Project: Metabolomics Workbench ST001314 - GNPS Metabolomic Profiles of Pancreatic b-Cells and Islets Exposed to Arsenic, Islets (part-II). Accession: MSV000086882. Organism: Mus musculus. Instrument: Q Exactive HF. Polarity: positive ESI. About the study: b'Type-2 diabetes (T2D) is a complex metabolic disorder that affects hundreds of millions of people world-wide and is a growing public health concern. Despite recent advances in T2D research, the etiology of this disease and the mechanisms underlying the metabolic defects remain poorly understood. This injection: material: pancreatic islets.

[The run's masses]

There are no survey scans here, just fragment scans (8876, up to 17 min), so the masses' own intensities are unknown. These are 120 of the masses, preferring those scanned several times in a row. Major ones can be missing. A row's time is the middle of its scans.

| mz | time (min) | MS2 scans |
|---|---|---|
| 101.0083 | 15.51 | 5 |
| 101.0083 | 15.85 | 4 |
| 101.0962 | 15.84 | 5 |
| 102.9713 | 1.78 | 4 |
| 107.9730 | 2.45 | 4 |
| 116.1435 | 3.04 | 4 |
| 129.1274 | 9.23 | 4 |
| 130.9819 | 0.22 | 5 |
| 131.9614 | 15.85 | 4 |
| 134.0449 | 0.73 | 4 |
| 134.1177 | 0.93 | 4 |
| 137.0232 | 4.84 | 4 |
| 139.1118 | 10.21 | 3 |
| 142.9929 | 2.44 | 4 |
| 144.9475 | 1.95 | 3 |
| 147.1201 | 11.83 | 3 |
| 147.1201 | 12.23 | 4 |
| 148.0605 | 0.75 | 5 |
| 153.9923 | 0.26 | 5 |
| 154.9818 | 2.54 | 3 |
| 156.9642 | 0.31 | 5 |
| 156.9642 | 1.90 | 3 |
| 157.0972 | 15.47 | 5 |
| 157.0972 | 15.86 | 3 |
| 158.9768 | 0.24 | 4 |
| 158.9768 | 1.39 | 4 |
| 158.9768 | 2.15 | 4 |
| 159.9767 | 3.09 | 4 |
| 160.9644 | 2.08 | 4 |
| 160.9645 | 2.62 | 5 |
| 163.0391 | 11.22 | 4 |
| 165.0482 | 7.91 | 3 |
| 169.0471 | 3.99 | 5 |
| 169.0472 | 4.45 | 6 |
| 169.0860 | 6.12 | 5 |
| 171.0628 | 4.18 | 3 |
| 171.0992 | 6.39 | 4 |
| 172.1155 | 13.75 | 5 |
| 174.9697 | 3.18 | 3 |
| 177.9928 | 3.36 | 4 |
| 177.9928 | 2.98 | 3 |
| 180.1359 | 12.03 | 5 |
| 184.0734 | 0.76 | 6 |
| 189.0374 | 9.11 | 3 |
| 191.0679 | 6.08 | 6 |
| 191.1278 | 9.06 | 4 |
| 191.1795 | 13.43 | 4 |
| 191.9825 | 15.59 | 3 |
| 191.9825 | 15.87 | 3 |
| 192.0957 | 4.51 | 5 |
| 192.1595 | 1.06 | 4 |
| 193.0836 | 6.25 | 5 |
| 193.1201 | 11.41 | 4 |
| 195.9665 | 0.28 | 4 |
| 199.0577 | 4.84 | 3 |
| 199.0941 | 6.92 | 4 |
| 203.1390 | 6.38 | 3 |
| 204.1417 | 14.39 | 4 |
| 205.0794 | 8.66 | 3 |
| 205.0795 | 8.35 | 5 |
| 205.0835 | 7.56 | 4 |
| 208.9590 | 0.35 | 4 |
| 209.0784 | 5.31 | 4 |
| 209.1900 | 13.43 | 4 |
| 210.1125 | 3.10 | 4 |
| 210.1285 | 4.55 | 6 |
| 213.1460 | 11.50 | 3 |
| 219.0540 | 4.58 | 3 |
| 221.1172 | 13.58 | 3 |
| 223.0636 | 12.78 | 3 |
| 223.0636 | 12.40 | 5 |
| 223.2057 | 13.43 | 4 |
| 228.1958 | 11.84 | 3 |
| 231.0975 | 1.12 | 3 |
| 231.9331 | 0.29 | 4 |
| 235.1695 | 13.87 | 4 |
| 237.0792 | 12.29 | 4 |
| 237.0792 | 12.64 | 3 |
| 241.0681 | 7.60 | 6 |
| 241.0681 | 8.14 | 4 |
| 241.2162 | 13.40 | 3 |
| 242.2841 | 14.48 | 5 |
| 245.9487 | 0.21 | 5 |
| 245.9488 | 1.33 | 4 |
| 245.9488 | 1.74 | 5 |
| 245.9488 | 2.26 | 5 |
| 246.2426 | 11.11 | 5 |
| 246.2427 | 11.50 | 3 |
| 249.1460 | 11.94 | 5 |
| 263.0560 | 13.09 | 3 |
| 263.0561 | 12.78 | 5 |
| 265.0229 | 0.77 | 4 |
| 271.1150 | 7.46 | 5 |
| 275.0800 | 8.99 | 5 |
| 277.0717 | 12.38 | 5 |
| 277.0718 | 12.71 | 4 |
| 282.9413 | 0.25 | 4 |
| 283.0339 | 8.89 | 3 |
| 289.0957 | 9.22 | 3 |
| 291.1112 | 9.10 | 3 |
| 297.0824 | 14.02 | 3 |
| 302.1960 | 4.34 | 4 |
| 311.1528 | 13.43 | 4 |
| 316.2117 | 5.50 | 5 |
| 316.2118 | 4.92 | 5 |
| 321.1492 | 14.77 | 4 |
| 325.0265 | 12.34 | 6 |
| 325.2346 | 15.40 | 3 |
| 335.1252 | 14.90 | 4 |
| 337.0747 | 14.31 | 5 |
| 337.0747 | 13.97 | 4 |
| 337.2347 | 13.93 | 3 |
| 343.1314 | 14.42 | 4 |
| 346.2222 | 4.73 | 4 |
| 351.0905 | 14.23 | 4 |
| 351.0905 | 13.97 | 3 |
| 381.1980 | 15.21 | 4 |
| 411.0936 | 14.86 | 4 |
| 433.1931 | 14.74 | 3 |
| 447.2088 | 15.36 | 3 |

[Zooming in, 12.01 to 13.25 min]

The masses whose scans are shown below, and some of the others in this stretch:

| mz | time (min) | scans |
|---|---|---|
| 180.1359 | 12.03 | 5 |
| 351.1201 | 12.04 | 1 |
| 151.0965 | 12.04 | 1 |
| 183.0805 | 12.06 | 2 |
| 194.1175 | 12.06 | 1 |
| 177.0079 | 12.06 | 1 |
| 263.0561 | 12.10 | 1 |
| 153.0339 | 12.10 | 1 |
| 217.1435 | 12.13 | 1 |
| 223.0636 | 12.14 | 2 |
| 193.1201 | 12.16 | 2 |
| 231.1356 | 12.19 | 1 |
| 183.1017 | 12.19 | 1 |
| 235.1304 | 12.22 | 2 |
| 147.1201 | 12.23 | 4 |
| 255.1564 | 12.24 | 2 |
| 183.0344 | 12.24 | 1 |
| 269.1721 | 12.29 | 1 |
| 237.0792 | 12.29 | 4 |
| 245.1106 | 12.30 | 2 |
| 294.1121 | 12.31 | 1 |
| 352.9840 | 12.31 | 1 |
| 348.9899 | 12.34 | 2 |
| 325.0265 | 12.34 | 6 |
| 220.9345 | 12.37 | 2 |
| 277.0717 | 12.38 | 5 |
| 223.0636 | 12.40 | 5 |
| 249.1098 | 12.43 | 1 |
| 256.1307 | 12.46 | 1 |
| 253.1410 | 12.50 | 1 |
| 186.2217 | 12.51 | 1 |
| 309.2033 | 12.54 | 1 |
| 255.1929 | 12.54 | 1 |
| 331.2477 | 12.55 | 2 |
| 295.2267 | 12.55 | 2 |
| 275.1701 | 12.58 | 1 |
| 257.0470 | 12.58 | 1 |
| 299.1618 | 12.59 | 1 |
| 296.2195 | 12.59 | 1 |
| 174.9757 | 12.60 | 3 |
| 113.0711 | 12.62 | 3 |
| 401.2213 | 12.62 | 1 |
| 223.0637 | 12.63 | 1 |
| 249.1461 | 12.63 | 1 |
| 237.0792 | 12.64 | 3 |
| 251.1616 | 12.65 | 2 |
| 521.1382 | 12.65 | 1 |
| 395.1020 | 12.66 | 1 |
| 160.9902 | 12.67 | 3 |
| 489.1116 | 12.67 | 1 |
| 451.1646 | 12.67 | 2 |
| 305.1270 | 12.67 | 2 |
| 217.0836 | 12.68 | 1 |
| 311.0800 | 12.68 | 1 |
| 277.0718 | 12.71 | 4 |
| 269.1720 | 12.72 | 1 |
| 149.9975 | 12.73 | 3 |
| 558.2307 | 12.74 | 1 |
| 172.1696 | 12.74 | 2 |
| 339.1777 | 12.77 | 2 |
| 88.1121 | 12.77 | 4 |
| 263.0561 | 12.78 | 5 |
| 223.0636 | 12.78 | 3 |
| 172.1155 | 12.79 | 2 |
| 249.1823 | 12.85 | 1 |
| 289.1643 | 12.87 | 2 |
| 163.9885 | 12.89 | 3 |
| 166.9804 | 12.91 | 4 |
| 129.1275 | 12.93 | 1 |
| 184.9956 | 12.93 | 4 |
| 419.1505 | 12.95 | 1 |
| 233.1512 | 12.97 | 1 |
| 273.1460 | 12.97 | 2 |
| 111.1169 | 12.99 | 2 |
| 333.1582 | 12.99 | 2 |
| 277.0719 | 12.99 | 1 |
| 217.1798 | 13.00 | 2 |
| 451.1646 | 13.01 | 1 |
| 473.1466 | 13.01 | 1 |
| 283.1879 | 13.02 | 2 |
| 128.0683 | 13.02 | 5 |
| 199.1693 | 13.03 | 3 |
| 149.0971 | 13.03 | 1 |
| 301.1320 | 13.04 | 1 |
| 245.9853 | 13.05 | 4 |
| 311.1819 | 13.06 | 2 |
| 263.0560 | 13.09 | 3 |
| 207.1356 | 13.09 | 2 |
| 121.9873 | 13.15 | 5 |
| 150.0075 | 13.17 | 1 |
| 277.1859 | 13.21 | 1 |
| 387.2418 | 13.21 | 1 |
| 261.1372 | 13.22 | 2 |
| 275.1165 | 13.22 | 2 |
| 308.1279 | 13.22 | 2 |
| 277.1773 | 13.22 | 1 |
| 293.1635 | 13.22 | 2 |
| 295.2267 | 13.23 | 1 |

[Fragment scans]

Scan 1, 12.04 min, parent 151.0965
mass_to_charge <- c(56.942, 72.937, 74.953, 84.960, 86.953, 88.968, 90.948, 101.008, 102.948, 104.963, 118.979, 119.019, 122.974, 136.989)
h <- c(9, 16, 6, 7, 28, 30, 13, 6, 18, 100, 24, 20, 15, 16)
Likely inorganic or metal-containing ion. Confidence 0.80.

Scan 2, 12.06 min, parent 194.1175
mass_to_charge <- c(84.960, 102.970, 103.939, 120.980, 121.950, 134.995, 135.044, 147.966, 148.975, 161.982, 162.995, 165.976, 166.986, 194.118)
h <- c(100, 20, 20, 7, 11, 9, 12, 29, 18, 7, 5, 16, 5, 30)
Ion formula probably C11H16NO2+. The call may need more than this one scan. Some main peaks are unassigned, so the spectrum may be mixed.

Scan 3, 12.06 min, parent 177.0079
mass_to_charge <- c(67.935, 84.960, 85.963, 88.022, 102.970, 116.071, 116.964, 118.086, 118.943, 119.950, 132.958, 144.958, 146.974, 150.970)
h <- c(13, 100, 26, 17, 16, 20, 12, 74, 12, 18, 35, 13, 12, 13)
Likely inorganic or metal-containing ion. Confidence 0.80.

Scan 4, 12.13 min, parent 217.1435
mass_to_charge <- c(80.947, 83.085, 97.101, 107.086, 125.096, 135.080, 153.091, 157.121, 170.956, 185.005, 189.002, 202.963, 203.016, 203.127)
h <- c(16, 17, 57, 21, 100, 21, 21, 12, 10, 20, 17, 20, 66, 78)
Tentatively Dimethyl azelate, COC(=O)CCCCCCCC(=O)OC or a related isomer (C11H20O4, [M+H]+). Confidence 0.51.
Candidates for C11H20O4 [M+H]+, with the chance of each:
Dimethyl azelate, COC(=O)CCCCCCCC(=O)OC: 0.24
azelaic acid monoethyl ester, CCOC(=O)CCCCCCCC(=O)O: 0.04
not listed: 0.72
Peaks:
m/z 203.127 C10H19O4+ (CH2 lost)
m/z 157.121 C9H17O2+ (C2H4O2 lost)
m/z 153.091 C9H13O2+
m/z 135.080 C9H11O+
m/z 125.096 C8H13O+ (C3H8O3 lost)
m/z 107.086 C8H11+
m/z 97.101 C7H13+
m/z 83.085 C6H11+

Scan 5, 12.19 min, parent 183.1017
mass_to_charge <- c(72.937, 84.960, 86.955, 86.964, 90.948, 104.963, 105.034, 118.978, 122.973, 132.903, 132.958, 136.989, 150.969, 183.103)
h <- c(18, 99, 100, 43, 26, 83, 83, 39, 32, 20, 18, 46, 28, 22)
Ion formula probably C10H15O3+. The call may need more than this one scan. Some main peaks are unassigned, so the spectrum may be mixed.

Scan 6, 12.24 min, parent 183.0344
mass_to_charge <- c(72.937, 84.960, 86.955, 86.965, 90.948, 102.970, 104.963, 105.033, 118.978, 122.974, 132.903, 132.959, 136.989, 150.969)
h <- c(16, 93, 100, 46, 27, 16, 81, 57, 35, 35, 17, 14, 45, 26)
Likely inorganic or metal-containing ion. Confidence 0.80.

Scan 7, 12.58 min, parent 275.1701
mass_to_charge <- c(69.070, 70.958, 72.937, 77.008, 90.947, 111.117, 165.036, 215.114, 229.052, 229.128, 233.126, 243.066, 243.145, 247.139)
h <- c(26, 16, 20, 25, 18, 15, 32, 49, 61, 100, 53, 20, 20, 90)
Precursor loses C2H4 to 247.139, CH4O to 243.145, C2H6O to 229.128.

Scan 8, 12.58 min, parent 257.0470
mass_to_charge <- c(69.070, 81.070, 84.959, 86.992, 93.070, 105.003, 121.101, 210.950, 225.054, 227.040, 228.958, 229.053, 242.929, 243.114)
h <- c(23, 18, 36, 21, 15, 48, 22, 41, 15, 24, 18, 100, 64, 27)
Precursor loses CO to 229.053.

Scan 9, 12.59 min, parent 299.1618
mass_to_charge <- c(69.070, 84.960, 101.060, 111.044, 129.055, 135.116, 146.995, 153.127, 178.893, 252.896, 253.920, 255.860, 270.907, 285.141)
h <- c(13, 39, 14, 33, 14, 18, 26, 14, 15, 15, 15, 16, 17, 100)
Unassigned.

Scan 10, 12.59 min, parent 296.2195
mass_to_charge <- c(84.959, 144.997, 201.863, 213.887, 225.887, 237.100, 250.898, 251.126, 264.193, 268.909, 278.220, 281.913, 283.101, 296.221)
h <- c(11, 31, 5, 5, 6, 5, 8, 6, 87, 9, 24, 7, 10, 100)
Precursor loses CH4O to 264.193.

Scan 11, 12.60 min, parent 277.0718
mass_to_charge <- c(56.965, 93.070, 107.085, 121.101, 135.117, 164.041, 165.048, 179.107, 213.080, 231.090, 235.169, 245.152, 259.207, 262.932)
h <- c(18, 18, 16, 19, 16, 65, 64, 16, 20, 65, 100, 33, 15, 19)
Not annotated.

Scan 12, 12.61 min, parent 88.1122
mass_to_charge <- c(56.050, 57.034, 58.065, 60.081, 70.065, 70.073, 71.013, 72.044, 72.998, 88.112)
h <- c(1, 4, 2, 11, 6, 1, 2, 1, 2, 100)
C5H14N+; most likely C5H13N as [M+H]+. No structure assigned.

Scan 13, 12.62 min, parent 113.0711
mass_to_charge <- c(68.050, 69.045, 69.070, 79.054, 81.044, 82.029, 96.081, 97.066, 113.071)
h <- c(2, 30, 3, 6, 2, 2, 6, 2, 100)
Tentatively OCCn1ccnc1 (C5H8N2O, [M+H]+). Confidence 0.59.
Candidates for C5H8N2O [M+H]+, with the chance of each:
OCCn1ccnc1: 0.59
not listed: 0.41
Peaks:
m/z 113.071 precursor
m/z 82.029 C4H4NO+ (CH5N lost)
m/z 81.044 C4H5N2+ (CH4O lost)
m/z 69.045 C3H5N2+ (C2H4O lost)
m/z 68.050 C4H6N+ (CH3NO lost)

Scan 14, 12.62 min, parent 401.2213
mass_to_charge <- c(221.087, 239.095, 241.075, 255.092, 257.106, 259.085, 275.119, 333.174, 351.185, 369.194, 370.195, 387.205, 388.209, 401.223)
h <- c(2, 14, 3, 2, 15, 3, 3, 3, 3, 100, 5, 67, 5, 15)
Precursor loses CH4O to 369.194. Formula candidates: C17H39O6P2+, score 0.49; C22H35NaO3P+, score 0.25; C18H33N4O4S+, score 0.21.

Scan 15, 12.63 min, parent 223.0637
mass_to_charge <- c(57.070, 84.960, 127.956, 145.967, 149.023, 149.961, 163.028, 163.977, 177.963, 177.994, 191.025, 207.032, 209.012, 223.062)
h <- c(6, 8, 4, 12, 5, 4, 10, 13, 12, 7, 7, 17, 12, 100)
No annotation.

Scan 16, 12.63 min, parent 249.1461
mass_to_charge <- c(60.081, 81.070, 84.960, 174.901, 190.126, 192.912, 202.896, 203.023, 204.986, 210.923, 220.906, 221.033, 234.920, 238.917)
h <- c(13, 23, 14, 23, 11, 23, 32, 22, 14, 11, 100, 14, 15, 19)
Not annotated.

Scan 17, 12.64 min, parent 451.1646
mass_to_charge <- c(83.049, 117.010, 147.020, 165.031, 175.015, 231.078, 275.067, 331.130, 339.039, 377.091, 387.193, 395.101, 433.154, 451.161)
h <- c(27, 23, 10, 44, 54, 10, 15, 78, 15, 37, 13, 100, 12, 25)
Ion formula probably C19H33O8P2+. Confidence 0.61.
Peaks:
m/z 451.161 precursor
m/z 433.154 C19H31O7P2+ (H2O lost)
m/z 395.101 C15H25O8P2+ (C4H8 lost)
m/z 377.091 C15H23O7P2+ (C4H10O lost)
m/z 339.039 C11H17O8P2+
m/z 231.078 C10H16O4P+
m/z 175.015 C6H8O4P+
m/z 165.031 C5H10O4P+
m/z 147.020 C5H8O3P+
m/z 83.049 C5H7O+

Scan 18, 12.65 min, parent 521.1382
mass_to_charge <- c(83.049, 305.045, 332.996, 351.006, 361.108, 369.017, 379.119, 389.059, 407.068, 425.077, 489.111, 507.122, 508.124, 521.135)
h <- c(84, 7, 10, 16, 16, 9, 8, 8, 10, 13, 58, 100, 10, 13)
Precursor loses CH4O to 489.111.

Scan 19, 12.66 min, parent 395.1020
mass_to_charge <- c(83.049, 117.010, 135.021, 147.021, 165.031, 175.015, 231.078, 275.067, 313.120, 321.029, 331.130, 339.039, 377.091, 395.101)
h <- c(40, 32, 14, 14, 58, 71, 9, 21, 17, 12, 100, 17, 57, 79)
Precursor loses H2O to 377.091, C4H8 to 339.039. Formula candidates: C15H25O8P2+, score 0.77. The first would be C15H24O8P2 as [M+H]+. Assuming C15H25O8P2+: assigned ions: 377.091 C15H23O7P2+, 339.039 C11H17O8P2+, 321.029 C11H15O7P2+, 313.120 C15H22O5P+, 231.078 C10H16O4P+, 175.015 C6H8O4P+, 165.031 C5H10O4P+, 147.021 C5H8O3P+, 135.021 C4H8O3P+, 83.049 C5H7O+.

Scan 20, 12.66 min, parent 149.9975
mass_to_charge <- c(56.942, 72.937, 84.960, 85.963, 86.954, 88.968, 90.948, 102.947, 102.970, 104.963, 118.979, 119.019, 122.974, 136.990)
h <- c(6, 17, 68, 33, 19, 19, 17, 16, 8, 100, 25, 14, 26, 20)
Likely inorganic or metal-containing ion. Confidence 0.80.

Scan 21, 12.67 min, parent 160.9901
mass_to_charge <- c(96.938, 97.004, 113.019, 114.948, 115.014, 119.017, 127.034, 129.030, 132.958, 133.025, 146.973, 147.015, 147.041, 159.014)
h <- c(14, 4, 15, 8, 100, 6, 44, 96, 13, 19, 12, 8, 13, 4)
Reads as magnesium adduct ion (MgC7H5OS+). Confidence 0.63.

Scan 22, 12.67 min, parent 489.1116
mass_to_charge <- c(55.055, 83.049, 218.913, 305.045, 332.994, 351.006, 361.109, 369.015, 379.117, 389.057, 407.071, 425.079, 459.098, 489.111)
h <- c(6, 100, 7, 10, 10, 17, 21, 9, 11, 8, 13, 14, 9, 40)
Unassigned.

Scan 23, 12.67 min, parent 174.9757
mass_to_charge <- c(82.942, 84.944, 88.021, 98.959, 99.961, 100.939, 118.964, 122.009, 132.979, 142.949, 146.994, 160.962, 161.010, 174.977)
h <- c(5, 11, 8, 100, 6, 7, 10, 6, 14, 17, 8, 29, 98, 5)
Likely inorganic or metal-containing ion. Confidence 0.80.

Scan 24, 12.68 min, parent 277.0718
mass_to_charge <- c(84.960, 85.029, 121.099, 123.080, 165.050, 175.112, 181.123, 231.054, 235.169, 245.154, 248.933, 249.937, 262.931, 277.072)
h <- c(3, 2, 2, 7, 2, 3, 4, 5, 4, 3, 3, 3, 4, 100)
No annotation.

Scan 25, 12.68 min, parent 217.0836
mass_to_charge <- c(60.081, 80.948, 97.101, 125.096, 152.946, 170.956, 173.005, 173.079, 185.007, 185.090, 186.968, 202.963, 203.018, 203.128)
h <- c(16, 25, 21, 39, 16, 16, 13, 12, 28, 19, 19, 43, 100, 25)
Composition C11H14NaO3+; not identified further. Another ion of the same compound would help confirm this.

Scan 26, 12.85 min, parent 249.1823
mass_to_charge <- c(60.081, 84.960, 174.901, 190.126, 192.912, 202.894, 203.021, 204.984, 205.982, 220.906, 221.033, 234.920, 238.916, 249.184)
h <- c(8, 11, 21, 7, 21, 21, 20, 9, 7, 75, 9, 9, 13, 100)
Ion formula probably C14H26NaO2+. Another ion of the same compound would help confirm this. Some main peaks are unassigned, so the spectrum may be mixed.

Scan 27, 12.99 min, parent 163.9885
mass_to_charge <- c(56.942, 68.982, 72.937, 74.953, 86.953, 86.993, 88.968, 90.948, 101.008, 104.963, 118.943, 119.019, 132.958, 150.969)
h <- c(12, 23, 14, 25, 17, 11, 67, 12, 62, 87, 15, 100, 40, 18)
Likely inorganic or metal-containing ion. Confidence 0.80.

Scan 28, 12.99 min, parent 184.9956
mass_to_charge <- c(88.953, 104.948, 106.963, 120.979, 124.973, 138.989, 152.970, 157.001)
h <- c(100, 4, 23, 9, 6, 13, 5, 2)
Likely inorganic or metal-containing ion. Confidence 0.80.

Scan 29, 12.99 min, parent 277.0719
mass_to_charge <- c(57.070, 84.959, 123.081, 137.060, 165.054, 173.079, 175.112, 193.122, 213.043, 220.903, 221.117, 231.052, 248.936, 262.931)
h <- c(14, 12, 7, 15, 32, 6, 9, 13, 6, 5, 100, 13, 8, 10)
No confident match or formula.

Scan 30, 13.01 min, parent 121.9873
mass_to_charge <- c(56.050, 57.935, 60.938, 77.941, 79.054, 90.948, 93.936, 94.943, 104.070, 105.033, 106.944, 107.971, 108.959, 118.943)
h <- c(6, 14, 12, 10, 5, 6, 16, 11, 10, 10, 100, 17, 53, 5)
Likely inorganic or metal-containing ion. Confidence 0.80.

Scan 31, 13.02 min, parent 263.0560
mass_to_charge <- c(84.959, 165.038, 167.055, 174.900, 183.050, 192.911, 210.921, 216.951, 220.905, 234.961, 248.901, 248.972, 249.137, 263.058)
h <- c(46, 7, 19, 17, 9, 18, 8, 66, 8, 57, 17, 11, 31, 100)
Likely inorganic or metal-containing ion. Confidence 0.80.

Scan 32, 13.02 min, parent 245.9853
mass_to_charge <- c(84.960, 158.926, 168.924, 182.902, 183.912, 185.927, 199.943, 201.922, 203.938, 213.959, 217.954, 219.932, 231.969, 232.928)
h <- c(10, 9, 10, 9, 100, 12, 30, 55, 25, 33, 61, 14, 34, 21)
Likely inorganic or metal-containing ion. Confidence 0.80.

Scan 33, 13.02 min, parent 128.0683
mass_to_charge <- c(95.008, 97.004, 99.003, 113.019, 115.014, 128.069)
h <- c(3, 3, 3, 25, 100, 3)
Composition C4H11NNaO2+; not identified further. Another ion of the same compound would help confirm this. Some main peaks are unassigned, so the spectrum may be mixed.

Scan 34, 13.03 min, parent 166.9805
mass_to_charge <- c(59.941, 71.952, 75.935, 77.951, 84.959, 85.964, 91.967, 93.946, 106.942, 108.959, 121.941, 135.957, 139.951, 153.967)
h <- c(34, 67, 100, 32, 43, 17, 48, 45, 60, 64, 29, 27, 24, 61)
Likely inorganic or metal-containing ion. Confidence 0.80.

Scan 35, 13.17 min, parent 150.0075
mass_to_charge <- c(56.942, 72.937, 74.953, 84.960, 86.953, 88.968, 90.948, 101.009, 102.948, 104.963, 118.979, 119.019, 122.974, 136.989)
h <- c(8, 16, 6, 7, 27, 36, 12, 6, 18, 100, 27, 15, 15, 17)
Likely inorganic or metal-containing ion. Confidence 0.80.

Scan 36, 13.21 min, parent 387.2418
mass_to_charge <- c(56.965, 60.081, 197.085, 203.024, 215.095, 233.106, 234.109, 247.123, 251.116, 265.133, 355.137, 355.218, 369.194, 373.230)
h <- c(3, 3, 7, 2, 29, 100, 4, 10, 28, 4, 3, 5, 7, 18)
Formula candidates: C18H35N4O3S+, score 0.13.

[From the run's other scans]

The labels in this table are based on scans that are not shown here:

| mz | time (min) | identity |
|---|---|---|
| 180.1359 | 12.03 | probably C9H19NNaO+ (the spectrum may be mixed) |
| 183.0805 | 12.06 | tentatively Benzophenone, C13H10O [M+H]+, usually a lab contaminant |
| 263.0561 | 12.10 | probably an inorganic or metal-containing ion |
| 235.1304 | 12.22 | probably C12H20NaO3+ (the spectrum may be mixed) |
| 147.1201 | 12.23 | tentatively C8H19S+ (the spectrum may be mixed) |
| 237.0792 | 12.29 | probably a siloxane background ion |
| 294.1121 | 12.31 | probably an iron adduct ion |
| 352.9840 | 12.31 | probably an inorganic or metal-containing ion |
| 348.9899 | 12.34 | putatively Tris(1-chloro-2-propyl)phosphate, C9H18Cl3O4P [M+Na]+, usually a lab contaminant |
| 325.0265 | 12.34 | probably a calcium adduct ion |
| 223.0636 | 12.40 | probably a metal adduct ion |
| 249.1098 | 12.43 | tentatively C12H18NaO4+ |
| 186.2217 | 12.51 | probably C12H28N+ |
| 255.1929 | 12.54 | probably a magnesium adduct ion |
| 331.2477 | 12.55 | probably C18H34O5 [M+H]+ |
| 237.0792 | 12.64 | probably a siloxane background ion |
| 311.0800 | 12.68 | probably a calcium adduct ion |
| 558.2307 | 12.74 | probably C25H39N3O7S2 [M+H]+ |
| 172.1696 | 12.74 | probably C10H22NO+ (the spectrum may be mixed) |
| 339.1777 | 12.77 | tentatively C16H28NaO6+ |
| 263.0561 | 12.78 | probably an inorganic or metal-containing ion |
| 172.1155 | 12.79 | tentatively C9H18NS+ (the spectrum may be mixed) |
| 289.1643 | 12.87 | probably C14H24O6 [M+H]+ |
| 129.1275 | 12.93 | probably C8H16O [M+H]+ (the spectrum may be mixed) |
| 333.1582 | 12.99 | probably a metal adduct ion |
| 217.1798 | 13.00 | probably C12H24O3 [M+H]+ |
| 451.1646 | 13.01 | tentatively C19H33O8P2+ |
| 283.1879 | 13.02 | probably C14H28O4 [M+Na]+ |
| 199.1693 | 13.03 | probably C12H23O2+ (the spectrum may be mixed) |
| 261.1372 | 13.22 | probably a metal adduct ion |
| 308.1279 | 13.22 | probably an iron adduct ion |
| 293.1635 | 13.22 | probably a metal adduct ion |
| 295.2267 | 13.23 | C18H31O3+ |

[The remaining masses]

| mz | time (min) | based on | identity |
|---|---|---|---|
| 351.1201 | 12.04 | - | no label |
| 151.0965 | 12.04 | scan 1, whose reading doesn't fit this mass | no label |
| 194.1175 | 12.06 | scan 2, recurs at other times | tentatively C11H16NO2+ (the spectrum may be mixed) (perhaps background, or a peak's tail) |
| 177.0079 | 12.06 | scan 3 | probably an inorganic or metal-containing ion |
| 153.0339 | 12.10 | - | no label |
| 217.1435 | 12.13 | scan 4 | tentatively Dimethyl azelate or an isomer, C11H20O4 [M+H]+ |
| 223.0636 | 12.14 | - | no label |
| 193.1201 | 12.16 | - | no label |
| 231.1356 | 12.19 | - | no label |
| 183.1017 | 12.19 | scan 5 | tentatively C10H15O3+ (the spectrum may be mixed) |
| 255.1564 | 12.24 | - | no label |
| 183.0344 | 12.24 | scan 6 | probably an inorganic or metal-containing ion |
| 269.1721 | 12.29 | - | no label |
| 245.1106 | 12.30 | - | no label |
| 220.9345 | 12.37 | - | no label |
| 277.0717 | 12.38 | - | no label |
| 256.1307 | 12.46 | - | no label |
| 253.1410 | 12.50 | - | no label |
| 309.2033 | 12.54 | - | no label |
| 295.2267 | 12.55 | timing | probably [M+H-2H2O]+ of the molecule that gives 331.2477 (C18H34O5) |
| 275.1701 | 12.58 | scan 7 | no label |
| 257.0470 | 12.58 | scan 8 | no label |
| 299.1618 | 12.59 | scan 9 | no label |
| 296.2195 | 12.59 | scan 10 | no label |
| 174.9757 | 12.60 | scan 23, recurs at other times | probably an inorganic or metal-containing ion (perhaps background, or a peak's tail) |
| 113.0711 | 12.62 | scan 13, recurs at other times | tentatively OCCn1ccnc1, C5H8N2O [M+H]+ (perhaps background, or a peak's tail) |
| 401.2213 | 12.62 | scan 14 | no label |
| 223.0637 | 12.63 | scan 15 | no label |
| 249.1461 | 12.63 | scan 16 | no label |
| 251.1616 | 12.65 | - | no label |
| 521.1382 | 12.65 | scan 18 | no label |
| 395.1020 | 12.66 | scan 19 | no label |
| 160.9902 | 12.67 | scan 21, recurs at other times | probably a magnesium adduct ion (perhaps background, or a peak's tail) |
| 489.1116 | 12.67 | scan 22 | no label |
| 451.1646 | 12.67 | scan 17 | tentatively C19H33O8P2+ |
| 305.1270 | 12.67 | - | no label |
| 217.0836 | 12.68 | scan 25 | probably C11H14NaO3+ |
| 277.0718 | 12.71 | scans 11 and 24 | no label |
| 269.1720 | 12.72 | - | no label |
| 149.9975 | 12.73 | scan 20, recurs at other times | probably an inorganic or metal-containing ion (perhaps background, or a peak's tail) |
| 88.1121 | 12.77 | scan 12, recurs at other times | probably C5H13N [M+H]+ (perhaps background, or a peak's tail) |
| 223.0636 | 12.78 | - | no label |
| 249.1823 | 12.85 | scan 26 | tentatively C14H26NaO2+ (the spectrum may be mixed) |
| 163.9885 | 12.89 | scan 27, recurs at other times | probably an inorganic or metal-containing ion (perhaps background, or a peak's tail) |
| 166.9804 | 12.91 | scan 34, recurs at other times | probably an inorganic or metal-containing ion (perhaps background, or a peak's tail) |
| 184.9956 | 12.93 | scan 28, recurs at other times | probably an inorganic or metal-containing ion (perhaps background, or a peak's tail) |
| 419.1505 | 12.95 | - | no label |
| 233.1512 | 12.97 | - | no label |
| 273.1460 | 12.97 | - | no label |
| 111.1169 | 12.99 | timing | probably [M+H-H2O]+ of the molecule that gives 129.1275 (C8H16O) |
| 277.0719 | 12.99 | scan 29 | no label |
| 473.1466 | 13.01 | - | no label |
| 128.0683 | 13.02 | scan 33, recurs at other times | probably C4H11NNaO2+ (the spectrum may be mixed) (perhaps background, or a peak's tail) |
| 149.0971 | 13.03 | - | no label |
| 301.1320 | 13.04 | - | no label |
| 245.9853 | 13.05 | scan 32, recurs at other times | probably an inorganic or metal-containing ion (perhaps background, or a peak's tail) |
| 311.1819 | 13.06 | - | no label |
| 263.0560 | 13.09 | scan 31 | probably an inorganic or metal-containing ion |
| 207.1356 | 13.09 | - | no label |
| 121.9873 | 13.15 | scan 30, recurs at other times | probably an inorganic or metal-containing ion (perhaps background, or a peak's tail) |
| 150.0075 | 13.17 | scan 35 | probably an inorganic or metal-containing ion |
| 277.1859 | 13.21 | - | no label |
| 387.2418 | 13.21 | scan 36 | no label |
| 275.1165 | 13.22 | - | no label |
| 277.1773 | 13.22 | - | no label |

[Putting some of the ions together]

- At 12.55 min, 2 masses probably come from one molecule, C18H34O5: 331.2477 [M+H]+ and 295.2267 [M+H-2H2O]+.
- At 12.93 min, 2 masses probably come from one molecule, C8H16O: 129.1275 [M+H]+ and 111.1169 [M+H-H2O]+.